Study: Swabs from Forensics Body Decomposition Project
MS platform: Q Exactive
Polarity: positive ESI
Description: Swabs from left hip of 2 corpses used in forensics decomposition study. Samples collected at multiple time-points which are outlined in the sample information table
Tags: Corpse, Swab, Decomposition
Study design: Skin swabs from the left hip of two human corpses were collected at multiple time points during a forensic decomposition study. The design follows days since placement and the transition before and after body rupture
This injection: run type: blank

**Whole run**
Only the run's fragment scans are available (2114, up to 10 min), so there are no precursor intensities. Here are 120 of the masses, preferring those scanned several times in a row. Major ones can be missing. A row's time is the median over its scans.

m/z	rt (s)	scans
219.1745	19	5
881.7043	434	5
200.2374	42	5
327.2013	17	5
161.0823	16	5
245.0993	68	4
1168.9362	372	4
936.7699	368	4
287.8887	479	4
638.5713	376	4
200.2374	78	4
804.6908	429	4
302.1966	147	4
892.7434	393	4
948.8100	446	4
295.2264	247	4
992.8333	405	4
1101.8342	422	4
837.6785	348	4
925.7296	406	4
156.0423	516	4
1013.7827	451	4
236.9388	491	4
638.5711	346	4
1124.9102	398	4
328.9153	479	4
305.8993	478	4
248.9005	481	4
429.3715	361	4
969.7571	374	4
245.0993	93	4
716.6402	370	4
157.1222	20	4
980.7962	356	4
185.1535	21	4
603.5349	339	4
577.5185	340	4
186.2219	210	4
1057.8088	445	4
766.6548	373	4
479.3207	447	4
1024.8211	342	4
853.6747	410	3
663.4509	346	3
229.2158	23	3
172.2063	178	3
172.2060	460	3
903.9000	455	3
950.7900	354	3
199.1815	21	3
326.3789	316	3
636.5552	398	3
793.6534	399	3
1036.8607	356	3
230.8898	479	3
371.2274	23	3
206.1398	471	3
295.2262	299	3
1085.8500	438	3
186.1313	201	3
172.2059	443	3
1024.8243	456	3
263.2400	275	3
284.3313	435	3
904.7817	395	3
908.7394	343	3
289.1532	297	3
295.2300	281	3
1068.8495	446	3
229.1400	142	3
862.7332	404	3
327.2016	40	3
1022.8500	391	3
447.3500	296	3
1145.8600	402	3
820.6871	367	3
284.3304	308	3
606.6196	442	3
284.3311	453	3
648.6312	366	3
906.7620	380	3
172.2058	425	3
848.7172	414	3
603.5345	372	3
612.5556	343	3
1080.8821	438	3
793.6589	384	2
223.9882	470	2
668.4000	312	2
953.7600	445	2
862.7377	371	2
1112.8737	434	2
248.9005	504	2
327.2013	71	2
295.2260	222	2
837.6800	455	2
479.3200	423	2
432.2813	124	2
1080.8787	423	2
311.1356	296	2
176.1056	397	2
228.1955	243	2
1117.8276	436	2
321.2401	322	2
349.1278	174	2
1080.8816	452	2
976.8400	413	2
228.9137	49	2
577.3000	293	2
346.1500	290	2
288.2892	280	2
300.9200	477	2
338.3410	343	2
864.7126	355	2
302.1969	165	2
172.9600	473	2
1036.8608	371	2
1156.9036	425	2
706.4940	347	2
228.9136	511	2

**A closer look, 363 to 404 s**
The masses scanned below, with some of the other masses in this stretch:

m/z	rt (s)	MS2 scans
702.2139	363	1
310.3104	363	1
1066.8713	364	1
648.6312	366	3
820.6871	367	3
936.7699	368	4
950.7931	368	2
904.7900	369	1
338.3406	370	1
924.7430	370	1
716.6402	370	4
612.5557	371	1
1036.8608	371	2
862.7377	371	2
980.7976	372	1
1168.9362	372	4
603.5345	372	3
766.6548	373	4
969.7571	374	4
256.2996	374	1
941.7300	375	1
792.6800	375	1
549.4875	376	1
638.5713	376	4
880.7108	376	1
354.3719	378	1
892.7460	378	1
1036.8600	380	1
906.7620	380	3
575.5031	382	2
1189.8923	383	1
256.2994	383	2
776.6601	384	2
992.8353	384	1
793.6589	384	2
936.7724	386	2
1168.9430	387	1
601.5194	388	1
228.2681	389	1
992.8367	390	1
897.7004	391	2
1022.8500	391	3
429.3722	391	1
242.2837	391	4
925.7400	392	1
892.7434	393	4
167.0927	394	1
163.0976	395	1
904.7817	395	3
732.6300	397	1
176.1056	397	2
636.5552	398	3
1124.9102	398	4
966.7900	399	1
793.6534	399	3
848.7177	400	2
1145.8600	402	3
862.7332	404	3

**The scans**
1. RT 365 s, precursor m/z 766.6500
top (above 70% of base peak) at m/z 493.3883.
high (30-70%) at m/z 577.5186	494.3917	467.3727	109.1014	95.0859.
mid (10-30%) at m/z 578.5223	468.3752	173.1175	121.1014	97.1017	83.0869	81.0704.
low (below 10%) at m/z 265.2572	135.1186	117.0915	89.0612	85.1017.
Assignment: Tentative composition C46H88NO7+.
Peaks:
81.0704 C6H9+
83.0869 C6H11+
85.1017 C6H13+
95.0859 C7H11+
97.1017 C7H13+
109.1014 C8H13+
117.0915 C6H13O2+
121.1014 C9H13+
173.1175 C9H17O3+
467.3727 C28H51O5+
493.3883 C30H53O5+
577.5186 C37H69O4+

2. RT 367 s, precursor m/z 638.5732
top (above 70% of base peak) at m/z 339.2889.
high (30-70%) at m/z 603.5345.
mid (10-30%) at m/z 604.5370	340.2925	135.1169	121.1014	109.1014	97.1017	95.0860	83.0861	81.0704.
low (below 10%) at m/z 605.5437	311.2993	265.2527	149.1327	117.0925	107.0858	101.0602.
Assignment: Lipid: DG 18:1_18:1 (C39H72O5, [M+NH4]+).
Peaks:
81.0704 C6H9+
83.0861 C6H11+
95.0860 C7H11+
97.1017 C7H13+
101.0602 C5H9O2+
107.0858 C8H11+
109.1014 C8H13+
117.0925 C6H13O2+
121.1014 C9H13+
135.1169 C10H15+
149.1327 C11H17+
265.2527 C18H33O+
339.2889 C21H39O3+
603.5345 C39H71O4+ (loss of H2O + NH3)

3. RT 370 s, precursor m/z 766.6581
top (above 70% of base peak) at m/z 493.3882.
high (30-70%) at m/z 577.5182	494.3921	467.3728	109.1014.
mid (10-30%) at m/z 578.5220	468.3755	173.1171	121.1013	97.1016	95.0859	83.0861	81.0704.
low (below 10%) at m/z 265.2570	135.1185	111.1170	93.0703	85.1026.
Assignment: Tentative composition C46H88NO7+.
Peaks:
81.0704 C6H9+
83.0861 C6H11+
85.1026 C6H13+
93.0703 C7H9+
95.0859 C7H11+
97.1016 C7H13+
109.1014 C8H13+
111.1170 C8H15+
121.1013 C9H13+
135.1185 C10H15+
173.1171 C9H17O3+
467.3728 C28H51O5+
493.3882 C30H53O5+
577.5182 C37H69O4+

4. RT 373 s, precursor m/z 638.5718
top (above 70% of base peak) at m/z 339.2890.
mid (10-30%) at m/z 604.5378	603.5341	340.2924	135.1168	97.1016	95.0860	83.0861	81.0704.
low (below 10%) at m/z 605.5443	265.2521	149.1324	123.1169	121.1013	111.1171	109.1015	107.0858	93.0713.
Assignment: Fragments are those of a diacylglycerol. Mass fits DG 18:1_18:1, C39H72O5, as [M+NH4]+.
Peaks:
81.0704 C6H9+
83.0861 C6H11+
93.0713 C7H9+
95.0860 C7H11+
97.1016 C7H13+
109.1015 C8H13+
111.1171 C8H15+
121.1013 C9H13+
135.1168 C10H15+
149.1324 C11H17+
265.2521 C18H33O+
339.2890 C21H39O3+
603.5341 C39H71O4+ (loss of H2O + NH3)

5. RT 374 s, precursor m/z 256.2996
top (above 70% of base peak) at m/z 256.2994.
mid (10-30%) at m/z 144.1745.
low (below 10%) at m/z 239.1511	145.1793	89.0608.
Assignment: Ion formula C17H38N+; adduct and structure open. Estimated probability 0.99. Likely class: Organonitrogen compounds.
Peaks:
144.1745 C9H22N+
256.2994 C17H38N+ precursor

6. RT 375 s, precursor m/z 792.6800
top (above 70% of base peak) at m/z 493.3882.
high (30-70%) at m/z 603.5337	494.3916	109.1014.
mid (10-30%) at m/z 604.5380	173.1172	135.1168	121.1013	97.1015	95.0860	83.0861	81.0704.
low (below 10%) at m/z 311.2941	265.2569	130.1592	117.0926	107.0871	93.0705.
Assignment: By mass alone: 130.1592 C8H20N+, 121.1013 C9H13+, 117.0926 C6H13O2+, 109.1014 C8H13+, 107.0871 C8H11+, 97.1015 C7H13+, 95.0860 C7H11+, 93.0705 C7H9+, 83.0861 C6H11+, 81.0704 C6H9+.

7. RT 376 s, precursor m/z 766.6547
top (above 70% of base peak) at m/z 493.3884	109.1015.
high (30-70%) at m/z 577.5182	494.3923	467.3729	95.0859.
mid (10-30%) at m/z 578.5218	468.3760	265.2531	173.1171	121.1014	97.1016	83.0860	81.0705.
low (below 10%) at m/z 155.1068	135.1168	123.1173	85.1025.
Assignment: Tentative composition C46H88NO7+.
Peaks:
81.0705 C6H9+
83.0860 C6H11+
85.1025 C6H13+
95.0859 C7H11+
97.1016 C7H13+
109.1015 C8H13+
121.1014 C9H13+
123.1173 C9H15+
135.1168 C10H15+
155.1068 C9H15O2+
173.1171 C9H17O3+
265.2531 C18H33O+
467.3729 C28H51O5+
493.3884 C30H53O5+
577.5182 C37H69O4+

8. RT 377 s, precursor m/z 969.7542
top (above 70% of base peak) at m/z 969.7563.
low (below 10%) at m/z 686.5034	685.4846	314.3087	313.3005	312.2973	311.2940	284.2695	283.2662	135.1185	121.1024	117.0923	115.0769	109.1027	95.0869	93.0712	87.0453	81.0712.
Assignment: By mass alone: 135.1185 C10H15+, 121.1024 C9H13+, 117.0923 C6H13O2+, 115.0769 C6H11O2+, 109.1027 C8H13+, 95.0869 C7H11+, 93.0712 C7H9+, 87.0453 C4H7O2+, 81.0712 C6H9+.

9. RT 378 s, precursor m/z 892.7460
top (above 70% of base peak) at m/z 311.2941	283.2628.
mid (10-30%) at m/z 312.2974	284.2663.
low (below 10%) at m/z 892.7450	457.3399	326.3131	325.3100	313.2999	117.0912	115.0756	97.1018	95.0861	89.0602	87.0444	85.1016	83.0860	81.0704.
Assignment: [M+NH4]+ of C50H98O11; probably CCCCCCCCCCCCCCCCCC(=O)OCCOCCOCCOCCOCCOCCOCCOCCOC(=O)CCCCCCCCCCCCCCC or a near isomer. Estimated probability 0.75. Likely class: Glycerolipids.
Peaks:
283.2628 C18H35O2+
311.2941 C20H39O2+
892.7450 C50H102NO11+ precursor

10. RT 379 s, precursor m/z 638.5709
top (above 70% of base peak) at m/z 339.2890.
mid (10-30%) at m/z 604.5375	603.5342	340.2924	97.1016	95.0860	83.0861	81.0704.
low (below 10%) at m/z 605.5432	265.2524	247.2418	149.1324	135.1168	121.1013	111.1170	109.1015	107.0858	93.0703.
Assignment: diacylglycerol; DG 18:1_18:1; C39H72O5; [M+NH4]+.
Peaks:
81.0704 C6H9+
83.0861 C6H11+
93.0703 C7H9+
95.0860 C7H11+
97.1016 C7H13+
107.0858 C8H11+
109.1015 C8H13+
121.1013 C9H13+
135.1168 C10H15+
149.1324 C11H17+
265.2524 C18H33O+
339.2890 C21H39O3+
603.5342 C39H71O4+ (loss of H2O + NH3)

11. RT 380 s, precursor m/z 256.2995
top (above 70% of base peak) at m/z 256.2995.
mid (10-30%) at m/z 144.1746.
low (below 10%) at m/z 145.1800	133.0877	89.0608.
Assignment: Ion formula C17H38N+; adduct and structure open. Estimated probability 0.99. Likely class: Organonitrogen compounds.
Peaks:
144.1746 C9H22N+
256.2995 C17H38N+ precursor

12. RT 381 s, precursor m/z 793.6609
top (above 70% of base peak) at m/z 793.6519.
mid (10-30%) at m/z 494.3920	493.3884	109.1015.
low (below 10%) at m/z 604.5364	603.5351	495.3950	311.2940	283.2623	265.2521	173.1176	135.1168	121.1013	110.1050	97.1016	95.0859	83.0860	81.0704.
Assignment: Tentative composition C44H90NO10+. What was isolated is the M+1 isotope of that ion. Estimated probability 0.59.

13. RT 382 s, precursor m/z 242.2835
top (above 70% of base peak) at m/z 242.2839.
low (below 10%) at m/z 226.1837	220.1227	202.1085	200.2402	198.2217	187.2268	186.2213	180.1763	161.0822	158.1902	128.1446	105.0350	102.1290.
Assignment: Ion formula C16H36N+; adduct and structure open.

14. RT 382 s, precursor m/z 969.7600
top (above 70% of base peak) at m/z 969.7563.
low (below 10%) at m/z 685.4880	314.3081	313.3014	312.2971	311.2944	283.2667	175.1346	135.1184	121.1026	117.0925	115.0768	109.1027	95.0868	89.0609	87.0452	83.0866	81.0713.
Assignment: By mass alone: 135.1184 C10H15+, 121.1026 C9H13+, 117.0925 C6H13O2+, 115.0768 C6H11O2+, 109.1027 C8H13+, 95.0868 C7H11+, 89.0609 C4H9O2+, 87.0452 C4H7O2+, 83.0866 C6H11+, 81.0713 C6H9+.

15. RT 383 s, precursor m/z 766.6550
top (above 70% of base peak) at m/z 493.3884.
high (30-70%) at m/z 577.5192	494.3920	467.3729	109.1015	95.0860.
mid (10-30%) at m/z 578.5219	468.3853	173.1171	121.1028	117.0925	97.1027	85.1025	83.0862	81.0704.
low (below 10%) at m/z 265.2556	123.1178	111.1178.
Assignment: Tentative composition C46H88NO7+.
Peaks:
81.0704 C6H9+
83.0862 C6H11+
85.1025 C6H13+
95.0860 C7H11+
97.1027 C7H13+
109.1015 C8H13+
111.1178 C8H15+
117.0925 C6H13O2+
121.1028 C9H13+
123.1178 C9H15+
173.1171 C9H17O3+
265.2556 C18H33O+
467.3729 C28H51O5+
493.3884 C30H53O5+
577.5192 C37H69O4+

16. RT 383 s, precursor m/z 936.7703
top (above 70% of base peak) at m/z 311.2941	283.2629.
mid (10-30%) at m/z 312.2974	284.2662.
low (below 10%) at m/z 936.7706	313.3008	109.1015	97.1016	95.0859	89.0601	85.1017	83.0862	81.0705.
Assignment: [M+NH4]+ of C52H102O12; probably CCCCCCCCCCCCCCCCCC(=O)OCCOCCOCCOCCOCCOCCOCCOCCOCCOC(=O)CCCCCCCCCCCCCCC or a near isomer. Estimated probability 0.75. Likely class: Glycerolipids.
Peaks:
283.2629 C18H35O2+
311.2941 C20H39O2+
936.7706 C52H106NO12+ precursor

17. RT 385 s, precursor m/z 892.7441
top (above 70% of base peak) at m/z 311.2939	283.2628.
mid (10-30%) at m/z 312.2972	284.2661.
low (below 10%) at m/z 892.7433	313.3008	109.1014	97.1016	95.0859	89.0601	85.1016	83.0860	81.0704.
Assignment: [M+NH4]+ of C50H98O11; probably CCCCCCCCCCCCCCCCCC(=O)OCCOCCOCCOCCOCCOCCOCCOCCOC(=O)CCCCCCCCCCCCCCC or a near isomer. Estimated probability 0.75. Likely class: Glycerolipids.
Peaks:
283.2628 C18H35O2+
311.2939 C20H39O2+
892.7433 C50H102NO11+ precursor

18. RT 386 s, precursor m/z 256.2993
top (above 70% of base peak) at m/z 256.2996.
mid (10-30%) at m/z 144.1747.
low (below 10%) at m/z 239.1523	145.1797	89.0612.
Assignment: Ion formula C17H38N+; adduct and structure open. Estimated probability 0.99. Likely class: Organonitrogen compounds.
Peaks:
144.1747 C9H22N+
256.2996 C17H38N+ precursor

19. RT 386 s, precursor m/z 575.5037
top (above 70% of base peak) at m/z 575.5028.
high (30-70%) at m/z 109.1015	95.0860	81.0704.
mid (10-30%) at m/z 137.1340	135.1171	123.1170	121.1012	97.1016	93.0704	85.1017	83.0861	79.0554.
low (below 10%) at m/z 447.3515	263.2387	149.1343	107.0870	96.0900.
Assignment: Tentative composition C37H67O4+. The call may need more than this one scan. Estimated probability 0.54.
Peaks:
79.0554 C6H7+
81.0704 C6H9+
83.0861 C6H11+
85.1017 C6H13+
93.0704 C7H9+
95.0860 C7H11+
97.1016 C7H13+
107.0870 C8H11+
109.1015 C8H13+
121.1012 C9H13+
123.1170 C9H15+
135.1171 C10H15+
137.1340 C10H17+
263.2387 C18H31O+
447.3515 C28H47O4+
575.5028 C37H67O4+ precursor

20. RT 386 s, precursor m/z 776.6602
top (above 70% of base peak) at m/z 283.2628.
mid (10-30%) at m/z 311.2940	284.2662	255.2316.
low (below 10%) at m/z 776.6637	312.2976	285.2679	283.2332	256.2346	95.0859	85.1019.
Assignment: Tentative composition C44H90NO9+. Estimated probability 0.66.
Peaks:
255.2316 C16H31O2+
283.2628 C18H35O2+
311.2940 C20H39O2+
776.6637 C44H90NO9+ precursor
Ranked candidates for C44H86O9 [M+NH4]+:
CCCCCCCCCCCCCCCC(=O)OCCOCCOCCOCCOCCOCCOC(=O)CCCCCCCCCCCCCCC, p=0.45
something else, p=0.55

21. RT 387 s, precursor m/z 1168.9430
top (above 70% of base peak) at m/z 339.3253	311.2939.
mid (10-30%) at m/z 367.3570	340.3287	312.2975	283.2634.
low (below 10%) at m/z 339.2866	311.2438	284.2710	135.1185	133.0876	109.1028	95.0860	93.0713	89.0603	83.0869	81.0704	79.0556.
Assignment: By mass alone: 95.0860 C7H11+, 81.0704 C6H9+.

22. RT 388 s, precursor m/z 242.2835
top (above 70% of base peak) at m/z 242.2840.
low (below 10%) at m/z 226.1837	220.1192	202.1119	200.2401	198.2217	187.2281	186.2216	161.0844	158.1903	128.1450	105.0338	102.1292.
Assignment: Ion formula C16H36N+; adduct and structure open. Estimated probability 0.95. Likely class: Organonitrogen compounds. This scan alone may not settle the call.
Peaks:
102.1292 C6H16N+
128.1450 C8H18N+
158.1903 C10H24N+ (loss of C6H12)
186.2216 C12H28N+ (loss of C4H8)
198.2217 C13H28N+ (loss of C3H8)
242.2840 C16H36N+ precursor

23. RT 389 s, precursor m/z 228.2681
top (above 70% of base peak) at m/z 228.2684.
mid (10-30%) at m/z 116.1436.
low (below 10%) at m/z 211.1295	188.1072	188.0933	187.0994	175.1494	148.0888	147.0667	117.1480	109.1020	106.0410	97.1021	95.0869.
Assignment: Ion formula C15H34N+; adduct and structure open. Estimated probability 0.96. Likely class: Organonitrogen compounds.
Peaks:
116.1436 C7H18N+
228.2684 C15H34N+ precursor

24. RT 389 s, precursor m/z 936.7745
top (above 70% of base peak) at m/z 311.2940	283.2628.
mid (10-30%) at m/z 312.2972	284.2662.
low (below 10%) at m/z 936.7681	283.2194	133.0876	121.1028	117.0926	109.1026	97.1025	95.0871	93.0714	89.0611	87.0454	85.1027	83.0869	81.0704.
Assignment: [M+NH4]+ of C52H102O12; probably CCCCCCCCCCCCCCCCCC(=O)OCCOCCOCCOCCOCCOCCOCCOCCOCCOC(=O)CCCCCCCCCCCCCCC or a near isomer. Estimated probability 0.75. Likely class: Glycerolipids.
Peaks:
81.0704 C6H9+
95.0871 C7H11+
109.1026 C8H13+
283.2628 C18H35O2+
311.2940 C20H39O2+
936.7681 C52H106NO12+ precursor

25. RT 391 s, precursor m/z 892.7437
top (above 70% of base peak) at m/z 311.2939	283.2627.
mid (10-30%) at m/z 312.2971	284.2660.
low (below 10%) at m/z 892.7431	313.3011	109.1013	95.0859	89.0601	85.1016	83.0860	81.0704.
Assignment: [M+NH4]+ of C50H98O11; probably CCCCCCCCCCCCCCCCCC(=O)OCCOCCOCCOCCOCCOCCOCCOCCOC(=O)CCCCCCCCCCCCCCC or a near isomer. Estimated probability 0.75. Likely class: Glycerolipids.
Peaks:
283.2627 C18H35O2+
311.2939 C20H39O2+
892.7431 C50H102NO11+ precursor

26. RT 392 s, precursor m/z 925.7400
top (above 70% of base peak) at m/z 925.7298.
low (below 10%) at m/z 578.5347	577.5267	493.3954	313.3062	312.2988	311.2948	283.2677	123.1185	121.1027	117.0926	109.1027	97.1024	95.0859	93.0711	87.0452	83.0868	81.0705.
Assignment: By mass alone: 123.1185 C9H15+, 121.1027 C9H13+, 117.0926 C6H13O2+, 109.1027 C8H13+, 97.1024 C7H13+, 95.0859 C7H11+, 93.0711 C7H9+, 87.0452 C4H7O2+, 83.0868 C6H11+, 81.0705 C6H9+.

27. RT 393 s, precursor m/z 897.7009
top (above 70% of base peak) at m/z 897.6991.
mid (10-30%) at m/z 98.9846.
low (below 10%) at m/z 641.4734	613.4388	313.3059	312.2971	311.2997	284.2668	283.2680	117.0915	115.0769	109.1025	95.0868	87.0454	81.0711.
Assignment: Appears at about the same time as scan 17, and the two masses fit one molecule, C50H98O11, as [M+NH4]+ there and [M+Na]+ here. Tentatively CCCCCCCCCCCCCCCCCC(=O)OCCOCCOCCOCCOCCOCCOCCOCCOC(=O)CCCCCCCCCCCCCCC or a related isomer (C50H98O11, [M+Na]+). This ion alone may not settle the call. Estimated probability 0.63.
Peaks:
87.0454 C4H7O2+
95.0868 C7H11+
115.0769 C6H11O2+
117.0915 C6H13O2+
897.6991 C50H98NaO11+ precursor

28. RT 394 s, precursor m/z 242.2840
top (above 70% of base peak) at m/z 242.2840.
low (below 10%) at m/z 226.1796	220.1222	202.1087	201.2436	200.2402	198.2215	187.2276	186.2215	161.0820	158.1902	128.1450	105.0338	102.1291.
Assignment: Ion formula C16H36N+; adduct and structure open. Estimated probability 0.96. Likely class: Organonitrogen compounds. This scan alone may not settle the call.
Peaks:
102.1291 C6H16N+
128.1450 C8H18N+
158.1902 C10H24N+ (loss of C6H12)
186.2215 C12H28N+ (loss of C4H8)
198.2215 C13H28N+ (loss of C3H8)
242.2840 C16H36N+ precursor

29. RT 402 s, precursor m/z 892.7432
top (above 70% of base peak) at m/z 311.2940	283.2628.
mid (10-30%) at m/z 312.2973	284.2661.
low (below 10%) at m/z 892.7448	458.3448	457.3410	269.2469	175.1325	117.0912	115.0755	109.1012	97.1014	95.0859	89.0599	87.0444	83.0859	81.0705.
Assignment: [M+NH4]+ of C50H98O11; probably CCCCCCCCCCCCCCCCCC(=O)OCCOCCOCCOCCOCCOCCOCCOCCOC(=O)CCCCCCCCCCCCCCC or a near isomer. Estimated probability 0.75. Likely class: Glycerolipids.
Peaks:
283.2628 C18H35O2+
311.2940 C20H39O2+
892.7448 C50H102NO11+ precursor

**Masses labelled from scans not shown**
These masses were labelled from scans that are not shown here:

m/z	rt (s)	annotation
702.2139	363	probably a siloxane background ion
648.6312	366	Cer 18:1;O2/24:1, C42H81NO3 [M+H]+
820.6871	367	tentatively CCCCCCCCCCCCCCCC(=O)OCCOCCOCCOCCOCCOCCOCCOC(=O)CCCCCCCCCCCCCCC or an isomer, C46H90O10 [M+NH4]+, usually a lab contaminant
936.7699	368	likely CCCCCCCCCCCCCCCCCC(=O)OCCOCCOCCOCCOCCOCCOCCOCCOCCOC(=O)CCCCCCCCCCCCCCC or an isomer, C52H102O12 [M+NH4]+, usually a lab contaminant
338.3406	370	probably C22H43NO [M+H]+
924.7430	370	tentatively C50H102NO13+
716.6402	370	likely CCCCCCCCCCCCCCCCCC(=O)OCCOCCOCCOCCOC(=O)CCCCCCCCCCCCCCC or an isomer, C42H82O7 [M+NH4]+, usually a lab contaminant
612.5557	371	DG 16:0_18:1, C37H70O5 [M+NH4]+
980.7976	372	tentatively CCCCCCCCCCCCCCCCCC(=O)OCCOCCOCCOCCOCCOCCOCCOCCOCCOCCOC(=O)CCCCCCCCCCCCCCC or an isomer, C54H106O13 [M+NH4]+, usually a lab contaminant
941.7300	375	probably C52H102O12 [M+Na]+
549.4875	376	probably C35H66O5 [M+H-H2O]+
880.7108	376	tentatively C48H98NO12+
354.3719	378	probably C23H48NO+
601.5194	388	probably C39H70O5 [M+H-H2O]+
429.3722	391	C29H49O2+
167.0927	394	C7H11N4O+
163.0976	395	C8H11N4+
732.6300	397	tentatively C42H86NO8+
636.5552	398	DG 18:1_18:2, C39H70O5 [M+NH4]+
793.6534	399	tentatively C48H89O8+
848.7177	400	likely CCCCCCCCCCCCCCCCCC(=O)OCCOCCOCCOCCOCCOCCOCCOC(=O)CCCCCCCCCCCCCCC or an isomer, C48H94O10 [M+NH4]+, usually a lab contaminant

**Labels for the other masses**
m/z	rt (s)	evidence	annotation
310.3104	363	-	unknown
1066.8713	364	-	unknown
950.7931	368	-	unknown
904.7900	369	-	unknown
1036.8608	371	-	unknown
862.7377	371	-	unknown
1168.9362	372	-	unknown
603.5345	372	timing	probably [M+H-H2O]+ of the molecule that gives 638.5713 (DG 18:1_18:1)
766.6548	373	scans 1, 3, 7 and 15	tentatively C46H88NO7+
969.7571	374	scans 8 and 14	unknown
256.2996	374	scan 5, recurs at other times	C17H38N+ (perhaps background, or a peak's tail)
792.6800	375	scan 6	unknown
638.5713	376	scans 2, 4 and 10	DG 18:1_18:1, C39H72O5 [M+NH4]+
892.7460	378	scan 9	likely CCCCCCCCCCCCCCCCCC(=O)OCCOCCOCCOCCOCCOCCOCCOCCOC(=O)CCCCCCCCCCCCCCC or an isomer, C50H98O11 [M+NH4]+, usually a lab contaminant
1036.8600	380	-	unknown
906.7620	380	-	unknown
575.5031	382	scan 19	tentatively C37H67O4+
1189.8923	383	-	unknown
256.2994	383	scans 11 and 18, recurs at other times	C17H38N+ (perhaps background, or a peak's tail)
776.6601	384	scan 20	tentatively C44H90NO9+
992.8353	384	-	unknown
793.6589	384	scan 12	perhaps an isotope peak of C44H90NO10+
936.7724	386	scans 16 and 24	likely CCCCCCCCCCCCCCCCCC(=O)OCCOCCOCCOCCOCCOCCOCCOCCOCCOC(=O)CCCCCCCCCCCCCCC or an isomer, C52H102O12 [M+NH4]+, usually a lab contaminant
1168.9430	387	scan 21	unknown
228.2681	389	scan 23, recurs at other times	C15H34N+ (perhaps background, or a peak's tail)
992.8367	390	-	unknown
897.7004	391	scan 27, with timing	probably [M+Na]+ of the molecule that gives 892.7434 (C50H98O11), usually a lab contaminant
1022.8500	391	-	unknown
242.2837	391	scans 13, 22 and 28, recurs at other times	probably C16H36N+ (perhaps background, or a peak's tail)
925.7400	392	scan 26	unknown
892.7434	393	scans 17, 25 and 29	likely CCCCCCCCCCCCCCCCCC(=O)OCCOCCOCCOCCOCCOCCOCCOCCOC(=O)CCCCCCCCCCCCCCC or an isomer, C50H98O11 [M+NH4]+, usually a lab contaminant
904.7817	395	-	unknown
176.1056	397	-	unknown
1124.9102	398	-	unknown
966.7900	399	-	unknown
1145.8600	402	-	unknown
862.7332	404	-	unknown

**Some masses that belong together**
- At 376 s, 2 masses probably come from one molecule, DG 18:1_18:1 (C39H72O5): 638.5713 [M+NH4]+ and 603.5345 [M+H-H2O]+.
- At 393 s, 2 masses probably come from one molecule, likely CCCCCCCCCCCCCCCCCC(=O)OCCOCCOCCOCCOCCOCCOCCOCCOC(=O)CCCCCCCCCCCCCCC or an isomer (C50H98O11), usually a lab contaminant: 892.7434 [M+NH4]+ and 897.7004 [M+Na]+.